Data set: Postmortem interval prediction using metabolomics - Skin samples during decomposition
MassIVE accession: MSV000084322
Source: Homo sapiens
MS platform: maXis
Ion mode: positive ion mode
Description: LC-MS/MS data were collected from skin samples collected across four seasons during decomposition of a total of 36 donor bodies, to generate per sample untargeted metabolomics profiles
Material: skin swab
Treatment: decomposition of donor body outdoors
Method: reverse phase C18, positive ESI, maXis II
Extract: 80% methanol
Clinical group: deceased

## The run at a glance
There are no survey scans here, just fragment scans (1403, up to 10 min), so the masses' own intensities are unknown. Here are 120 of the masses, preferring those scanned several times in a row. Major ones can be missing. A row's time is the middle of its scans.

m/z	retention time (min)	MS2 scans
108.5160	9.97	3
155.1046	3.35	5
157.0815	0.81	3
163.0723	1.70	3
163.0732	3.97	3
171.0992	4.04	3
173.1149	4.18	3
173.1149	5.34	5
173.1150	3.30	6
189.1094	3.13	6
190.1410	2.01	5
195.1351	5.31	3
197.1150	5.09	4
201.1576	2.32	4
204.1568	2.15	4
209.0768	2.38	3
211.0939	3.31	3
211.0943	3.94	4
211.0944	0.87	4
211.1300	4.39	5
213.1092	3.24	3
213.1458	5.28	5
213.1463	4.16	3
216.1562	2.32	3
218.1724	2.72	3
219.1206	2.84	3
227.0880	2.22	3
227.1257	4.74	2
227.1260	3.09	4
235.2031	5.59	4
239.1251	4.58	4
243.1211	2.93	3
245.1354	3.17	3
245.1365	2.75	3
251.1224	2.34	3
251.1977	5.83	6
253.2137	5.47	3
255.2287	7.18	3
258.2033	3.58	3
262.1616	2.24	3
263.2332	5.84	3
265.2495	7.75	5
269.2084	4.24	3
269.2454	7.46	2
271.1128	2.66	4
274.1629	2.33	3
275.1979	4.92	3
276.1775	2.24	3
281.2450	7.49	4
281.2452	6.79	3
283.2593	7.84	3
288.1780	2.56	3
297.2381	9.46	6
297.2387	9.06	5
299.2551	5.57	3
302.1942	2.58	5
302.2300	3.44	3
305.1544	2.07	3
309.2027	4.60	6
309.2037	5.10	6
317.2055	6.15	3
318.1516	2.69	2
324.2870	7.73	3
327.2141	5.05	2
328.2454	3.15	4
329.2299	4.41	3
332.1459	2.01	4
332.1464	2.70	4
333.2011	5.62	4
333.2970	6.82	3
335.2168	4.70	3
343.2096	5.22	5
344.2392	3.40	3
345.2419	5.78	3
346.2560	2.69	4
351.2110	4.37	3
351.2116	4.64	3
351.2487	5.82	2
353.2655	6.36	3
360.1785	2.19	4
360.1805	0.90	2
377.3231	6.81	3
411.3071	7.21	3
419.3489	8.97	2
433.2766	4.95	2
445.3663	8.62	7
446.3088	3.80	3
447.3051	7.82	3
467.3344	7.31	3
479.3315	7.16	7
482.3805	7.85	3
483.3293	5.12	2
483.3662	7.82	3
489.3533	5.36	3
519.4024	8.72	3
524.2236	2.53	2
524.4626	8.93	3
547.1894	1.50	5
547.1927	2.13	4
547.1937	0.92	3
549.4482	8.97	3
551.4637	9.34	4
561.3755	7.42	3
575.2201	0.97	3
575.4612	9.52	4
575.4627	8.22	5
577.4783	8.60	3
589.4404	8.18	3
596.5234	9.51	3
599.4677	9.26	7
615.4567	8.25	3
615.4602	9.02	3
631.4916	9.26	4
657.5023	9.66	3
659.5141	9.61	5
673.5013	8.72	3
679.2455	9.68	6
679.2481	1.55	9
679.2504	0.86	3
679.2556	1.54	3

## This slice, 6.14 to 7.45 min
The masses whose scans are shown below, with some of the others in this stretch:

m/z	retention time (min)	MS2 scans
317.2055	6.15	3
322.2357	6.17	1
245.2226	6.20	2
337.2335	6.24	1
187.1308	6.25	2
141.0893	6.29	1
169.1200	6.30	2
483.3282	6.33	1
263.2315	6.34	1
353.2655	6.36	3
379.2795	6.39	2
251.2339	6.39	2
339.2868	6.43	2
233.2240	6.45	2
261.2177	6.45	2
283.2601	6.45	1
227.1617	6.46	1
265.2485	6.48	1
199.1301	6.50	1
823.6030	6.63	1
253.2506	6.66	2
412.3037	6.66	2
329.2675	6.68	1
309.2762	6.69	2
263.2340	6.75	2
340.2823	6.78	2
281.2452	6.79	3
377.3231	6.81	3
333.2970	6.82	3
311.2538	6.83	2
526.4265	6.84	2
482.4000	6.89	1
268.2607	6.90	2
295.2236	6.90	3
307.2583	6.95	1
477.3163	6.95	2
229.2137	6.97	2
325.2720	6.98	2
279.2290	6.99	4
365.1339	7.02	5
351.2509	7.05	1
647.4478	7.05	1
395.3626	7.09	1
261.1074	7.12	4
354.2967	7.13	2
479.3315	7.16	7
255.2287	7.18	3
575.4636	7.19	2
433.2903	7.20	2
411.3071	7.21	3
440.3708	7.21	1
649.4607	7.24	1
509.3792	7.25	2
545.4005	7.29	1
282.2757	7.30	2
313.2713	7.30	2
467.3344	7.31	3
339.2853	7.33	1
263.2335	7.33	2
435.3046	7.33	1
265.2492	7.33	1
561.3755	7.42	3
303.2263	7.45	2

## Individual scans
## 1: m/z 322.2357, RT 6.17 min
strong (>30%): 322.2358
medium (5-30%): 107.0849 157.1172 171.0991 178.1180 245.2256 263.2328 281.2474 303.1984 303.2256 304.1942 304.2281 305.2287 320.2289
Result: Best ion formula, uncertain: C19H32NO3+.

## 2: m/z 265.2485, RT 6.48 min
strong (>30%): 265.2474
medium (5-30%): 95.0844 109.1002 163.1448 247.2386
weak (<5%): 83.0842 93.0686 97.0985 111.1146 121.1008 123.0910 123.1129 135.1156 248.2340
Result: Neutral losses: H2O to 247.2386. Low-mass fragments fit 83.0842 C6H11+. Candidate ion formulas, none certain: C16H34NaO+ 0.17. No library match.

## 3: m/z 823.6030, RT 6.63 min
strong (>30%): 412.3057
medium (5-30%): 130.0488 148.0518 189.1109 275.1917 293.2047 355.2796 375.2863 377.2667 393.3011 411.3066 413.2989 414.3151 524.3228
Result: Best ion formula, uncertain: C46H83N2O10+. Another ion of the same compound would help confirm this.
Fragment ions:
524.3228 C28H46NO8+
414.3151 C30H40N+
412.3057 C23H42NO5+
393.3011 C24H41O4+
293.2047 C13H29N2O5+
189.1109 C9H17O4+
130.0488 C5H8NO3+

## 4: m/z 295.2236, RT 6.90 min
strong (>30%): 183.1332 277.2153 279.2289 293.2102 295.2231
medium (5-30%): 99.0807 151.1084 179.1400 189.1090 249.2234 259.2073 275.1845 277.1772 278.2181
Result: Neutral losses: H2O to 277.2153. Candidate ion formulas, none certain: C18H31O3+ 0.70; C13H31N2O5+ 0.09. The first would be C18H30O3 as [M+H]+. Under C18H31O3+: assigned product ions: 277.2153 C18H29O2+, 259.2073 C18H27O+, 249.2234 C17H29O+, 99.0807 C6H11O+. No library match.

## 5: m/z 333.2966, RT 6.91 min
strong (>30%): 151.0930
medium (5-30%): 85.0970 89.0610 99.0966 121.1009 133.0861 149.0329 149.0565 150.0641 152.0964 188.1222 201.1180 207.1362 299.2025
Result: Best ion formula, uncertain: C19H41O4+. This scan alone may not settle the call. Some main peaks are unassigned, so the spectrum may be mixed.

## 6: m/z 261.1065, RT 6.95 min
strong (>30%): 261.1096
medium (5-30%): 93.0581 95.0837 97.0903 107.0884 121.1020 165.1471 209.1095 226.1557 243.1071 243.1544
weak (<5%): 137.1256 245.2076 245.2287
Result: Best ion formula, uncertain: C13H18NaO4+. Another ion of the same compound would help confirm this.

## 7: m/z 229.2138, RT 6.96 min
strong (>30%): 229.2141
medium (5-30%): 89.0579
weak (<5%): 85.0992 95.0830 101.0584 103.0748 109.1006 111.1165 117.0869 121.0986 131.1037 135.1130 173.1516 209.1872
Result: The ion is C14H29O2+. This scan alone may not settle the call.

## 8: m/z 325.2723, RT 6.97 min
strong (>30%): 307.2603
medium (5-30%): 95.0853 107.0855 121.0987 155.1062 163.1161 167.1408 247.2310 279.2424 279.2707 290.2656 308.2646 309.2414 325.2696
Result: Likely formula C20H36O3 ([M+H]+, ion C20H37O3+).
Possible structures for C20H36O3 [M+H]+ (probability):
CC(CCC1C(C)(O)CCC2C(C)(C)CCCC21C)CC(=O)O (0.43)
none of these (0.57)
Fragment ions:
309.2414 C19H33O3+ (loss of CH4)
307.2603 C20H35O2+ (loss of H2O)
279.2707 C19H35O+ (loss of CH2O2)
155.1062 C9H15O2+
107.0855 C8H11+
95.0853 C7H11+

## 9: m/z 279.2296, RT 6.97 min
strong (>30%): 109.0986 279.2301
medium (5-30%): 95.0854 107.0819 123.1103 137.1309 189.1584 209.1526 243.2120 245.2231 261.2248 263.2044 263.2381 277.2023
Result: Best ion formula, uncertain: C18H31O2+. Possibly formed in the source.

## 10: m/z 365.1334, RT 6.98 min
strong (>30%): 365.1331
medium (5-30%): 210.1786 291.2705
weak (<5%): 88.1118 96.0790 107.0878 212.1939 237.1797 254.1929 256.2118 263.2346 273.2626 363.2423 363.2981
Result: The ion is C20H22NaO5+. Another ion of the same compound would help confirm this.

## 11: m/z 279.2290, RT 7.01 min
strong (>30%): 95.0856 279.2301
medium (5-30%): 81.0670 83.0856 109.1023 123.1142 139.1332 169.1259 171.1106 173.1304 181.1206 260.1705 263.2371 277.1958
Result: The ion is C18H31O2+. This scan alone may not settle the call.

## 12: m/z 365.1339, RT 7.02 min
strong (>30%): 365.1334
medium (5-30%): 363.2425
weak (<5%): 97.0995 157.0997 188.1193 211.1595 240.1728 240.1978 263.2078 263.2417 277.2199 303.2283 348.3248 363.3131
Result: Low-mass fragments fit 97.0995 C7H13+. No formula scored well. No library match.

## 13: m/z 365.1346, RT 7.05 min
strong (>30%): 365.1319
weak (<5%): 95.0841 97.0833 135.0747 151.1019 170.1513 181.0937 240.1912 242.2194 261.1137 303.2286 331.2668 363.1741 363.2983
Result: The ion is C20H22NaO5+. Another ion of the same compound would help confirm this.

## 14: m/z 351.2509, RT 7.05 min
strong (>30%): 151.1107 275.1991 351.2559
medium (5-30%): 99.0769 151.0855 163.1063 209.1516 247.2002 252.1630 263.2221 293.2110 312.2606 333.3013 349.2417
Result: Low-mass fragments fit 163.1063 C6H15N2O3+. Candidate ion formulas, none certain: C16H35N2O6+ 0.25. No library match.

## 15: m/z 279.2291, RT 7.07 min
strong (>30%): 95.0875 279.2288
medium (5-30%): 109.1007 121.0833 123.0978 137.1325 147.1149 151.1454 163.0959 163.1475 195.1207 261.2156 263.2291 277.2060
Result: The ion is C18H31O2+. This scan alone may not settle the call.

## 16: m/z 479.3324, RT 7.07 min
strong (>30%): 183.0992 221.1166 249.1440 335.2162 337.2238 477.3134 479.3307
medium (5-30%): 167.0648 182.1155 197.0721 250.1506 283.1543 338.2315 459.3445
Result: Likely formula C26H48O6 ([M+Na]+, ion C26H48NaO6+). This scan alone may not settle the call.
Fragment ions:
479.3307 precursor
335.2162 C18H32NaO4+
249.1440 C13H22NaO3+
183.0992 C8H16NaO3+

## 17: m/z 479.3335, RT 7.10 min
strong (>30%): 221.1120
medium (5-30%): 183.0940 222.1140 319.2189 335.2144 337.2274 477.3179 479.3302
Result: Best ion formula, uncertain: C26H48NaO6+. This scan alone may not settle the call. Some main peaks are unassigned, so the spectrum may be mixed.

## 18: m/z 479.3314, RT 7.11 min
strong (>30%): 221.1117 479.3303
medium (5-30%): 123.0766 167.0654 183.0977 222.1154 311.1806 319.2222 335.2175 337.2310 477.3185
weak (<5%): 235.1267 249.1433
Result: Best ion formula, uncertain: C26H48NaO6+. This scan alone may not settle the call. Some main peaks are unassigned, so the spectrum may be mixed.

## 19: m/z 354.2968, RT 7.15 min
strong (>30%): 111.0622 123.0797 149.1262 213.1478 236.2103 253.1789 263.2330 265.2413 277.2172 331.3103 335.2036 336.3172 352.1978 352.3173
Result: The ion is C21H40NO3+. This scan alone may not settle the call. Some main peaks are unassigned, so the spectrum may be mixed.

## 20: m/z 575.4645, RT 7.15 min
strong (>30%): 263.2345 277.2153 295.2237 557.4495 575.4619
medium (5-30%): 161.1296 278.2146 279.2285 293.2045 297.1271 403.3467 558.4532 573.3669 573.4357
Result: Best ion formula, uncertain: C36H63O5+. This scan alone may not settle the call.
Fragment ions:
575.4619 precursor
295.2237 C18H31O3+
277.2153 C18H29O2+
263.2345 C18H31O+

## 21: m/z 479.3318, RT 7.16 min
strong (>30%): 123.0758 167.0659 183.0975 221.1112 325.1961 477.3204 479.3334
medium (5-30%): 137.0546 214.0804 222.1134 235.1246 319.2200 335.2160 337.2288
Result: Best ion formula, uncertain: C26H48NaO6+. This scan alone may not settle the call.

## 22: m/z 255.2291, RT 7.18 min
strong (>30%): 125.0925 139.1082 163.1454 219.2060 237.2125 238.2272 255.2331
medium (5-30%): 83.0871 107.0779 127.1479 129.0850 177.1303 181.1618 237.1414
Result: The ion is C16H31O2+. This scan alone may not settle the call. Some main peaks are unassigned, so the spectrum may be mixed.

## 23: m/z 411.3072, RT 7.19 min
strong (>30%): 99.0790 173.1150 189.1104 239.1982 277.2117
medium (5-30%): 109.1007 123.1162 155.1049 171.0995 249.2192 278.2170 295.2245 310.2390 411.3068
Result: Best ion formula, uncertain: C24H43O5+. This scan alone may not settle the call.
Fragment ions:
411.3068 precursor
295.2245 C18H31O3+
249.2192 C17H29O+
239.1982 C15H27O2+
189.1104 C9H17O4+
123.1162 C9H15+
109.1007 C8H13+
99.0790 C6H11O+

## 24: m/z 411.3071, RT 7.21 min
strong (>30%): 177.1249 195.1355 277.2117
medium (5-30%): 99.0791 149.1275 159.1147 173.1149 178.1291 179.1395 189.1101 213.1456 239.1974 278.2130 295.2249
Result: Best ion formula, uncertain: C24H43O5+. This scan alone may not settle the call. Some main peaks are unassigned, so the spectrum may be mixed.

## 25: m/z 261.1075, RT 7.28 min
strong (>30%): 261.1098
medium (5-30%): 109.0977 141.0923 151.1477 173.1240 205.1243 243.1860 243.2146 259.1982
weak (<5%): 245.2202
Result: Best ion formula, uncertain: C13H18NaO4+. Another ion of the same compound would help confirm this.

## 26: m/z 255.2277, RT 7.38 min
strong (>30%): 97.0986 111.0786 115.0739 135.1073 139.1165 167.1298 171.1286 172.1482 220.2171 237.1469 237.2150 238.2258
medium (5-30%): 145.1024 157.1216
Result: No formula scored well. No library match.

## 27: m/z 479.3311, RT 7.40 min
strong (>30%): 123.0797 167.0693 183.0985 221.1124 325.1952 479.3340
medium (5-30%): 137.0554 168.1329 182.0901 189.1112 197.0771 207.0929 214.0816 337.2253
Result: Likely formula C26H48O6 ([M+Na]+, ion C26H48NaO6+). This scan alone may not settle the call.
Fragment ions:
479.3340 precursor
325.1952 C16H30NaO5+
197.0771 C8H14NaO4+
189.1112 C9H17O4+
183.0985 C8H16NaO3+

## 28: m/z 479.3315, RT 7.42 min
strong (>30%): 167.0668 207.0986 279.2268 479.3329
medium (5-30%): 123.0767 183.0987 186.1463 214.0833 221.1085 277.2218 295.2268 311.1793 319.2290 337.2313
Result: Likely formula C26H48O6 ([M+Na]+, ion C26H48NaO6+). This scan alone may not settle the call.
Fragment ions:
479.3329 precursor
279.2268 C16H32NaO2+
207.0986 C10H16NaO3+
183.0987 C8H16NaO3+
167.0668 C7H12NaO3+
123.0767 C6H12NaO+

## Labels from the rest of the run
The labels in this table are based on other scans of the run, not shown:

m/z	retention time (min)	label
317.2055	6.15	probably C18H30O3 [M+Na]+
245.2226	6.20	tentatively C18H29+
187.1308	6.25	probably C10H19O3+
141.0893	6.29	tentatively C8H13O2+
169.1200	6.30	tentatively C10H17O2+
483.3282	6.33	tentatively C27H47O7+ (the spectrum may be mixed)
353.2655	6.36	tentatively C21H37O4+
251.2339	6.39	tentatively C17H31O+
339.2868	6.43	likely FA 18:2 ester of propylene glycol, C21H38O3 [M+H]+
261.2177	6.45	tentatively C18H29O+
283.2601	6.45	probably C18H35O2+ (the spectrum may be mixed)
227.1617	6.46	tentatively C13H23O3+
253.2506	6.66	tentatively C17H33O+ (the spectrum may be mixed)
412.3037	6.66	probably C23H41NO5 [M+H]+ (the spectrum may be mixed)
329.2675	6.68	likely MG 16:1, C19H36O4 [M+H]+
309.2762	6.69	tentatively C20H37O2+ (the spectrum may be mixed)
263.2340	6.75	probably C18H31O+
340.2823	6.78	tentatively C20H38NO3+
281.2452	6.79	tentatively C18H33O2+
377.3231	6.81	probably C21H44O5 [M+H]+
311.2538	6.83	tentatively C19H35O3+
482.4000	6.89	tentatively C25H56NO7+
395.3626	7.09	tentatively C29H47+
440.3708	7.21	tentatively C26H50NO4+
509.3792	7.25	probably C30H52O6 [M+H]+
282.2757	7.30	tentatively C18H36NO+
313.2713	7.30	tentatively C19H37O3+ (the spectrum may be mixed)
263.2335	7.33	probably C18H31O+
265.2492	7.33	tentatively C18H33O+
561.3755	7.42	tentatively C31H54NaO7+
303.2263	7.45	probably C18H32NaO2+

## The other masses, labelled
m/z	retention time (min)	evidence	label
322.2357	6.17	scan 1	tentatively C19H32NO3+
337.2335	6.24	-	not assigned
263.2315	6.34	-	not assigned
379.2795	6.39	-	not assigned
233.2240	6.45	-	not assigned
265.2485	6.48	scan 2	not assigned
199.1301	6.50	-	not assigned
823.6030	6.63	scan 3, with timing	probably [2M+H]+ of the molecule that gives 412.3037 (C23H41NO5)
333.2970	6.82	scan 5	tentatively C19H41O4+ (the spectrum may be mixed)
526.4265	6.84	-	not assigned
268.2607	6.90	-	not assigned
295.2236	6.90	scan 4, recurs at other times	not assigned (perhaps background, or a peak's tail)
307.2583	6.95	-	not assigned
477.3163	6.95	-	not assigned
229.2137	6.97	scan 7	probably C14H29O2+
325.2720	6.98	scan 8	probably C20H36O3 [M+H]+
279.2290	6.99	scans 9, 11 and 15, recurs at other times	tentatively C18H31O2+ (perhaps background, or a peak's tail)
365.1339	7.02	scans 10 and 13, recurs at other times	probably C20H22NaO5+ (perhaps background, or a peak's tail)
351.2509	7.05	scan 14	not assigned
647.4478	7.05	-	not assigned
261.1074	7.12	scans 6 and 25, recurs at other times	tentatively C13H18NaO4+ (perhaps background, or a peak's tail)
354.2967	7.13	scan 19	probably C21H40NO3+ (the spectrum may be mixed)
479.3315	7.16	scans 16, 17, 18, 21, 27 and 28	probably C26H48O6 [M+Na]+
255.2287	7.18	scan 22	probably C16H31O2+ (the spectrum may be mixed)
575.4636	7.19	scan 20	tentatively C36H63O5+
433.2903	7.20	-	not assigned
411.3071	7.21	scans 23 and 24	tentatively C24H43O5+
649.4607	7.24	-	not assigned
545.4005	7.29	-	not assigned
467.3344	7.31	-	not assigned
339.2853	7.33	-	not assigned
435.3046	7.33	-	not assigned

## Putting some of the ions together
- At 6.66 min, 2 masses probably come from one molecule, C23H41NO5: 412.3037 [M+H]+ and 823.6030 [2M+H]+.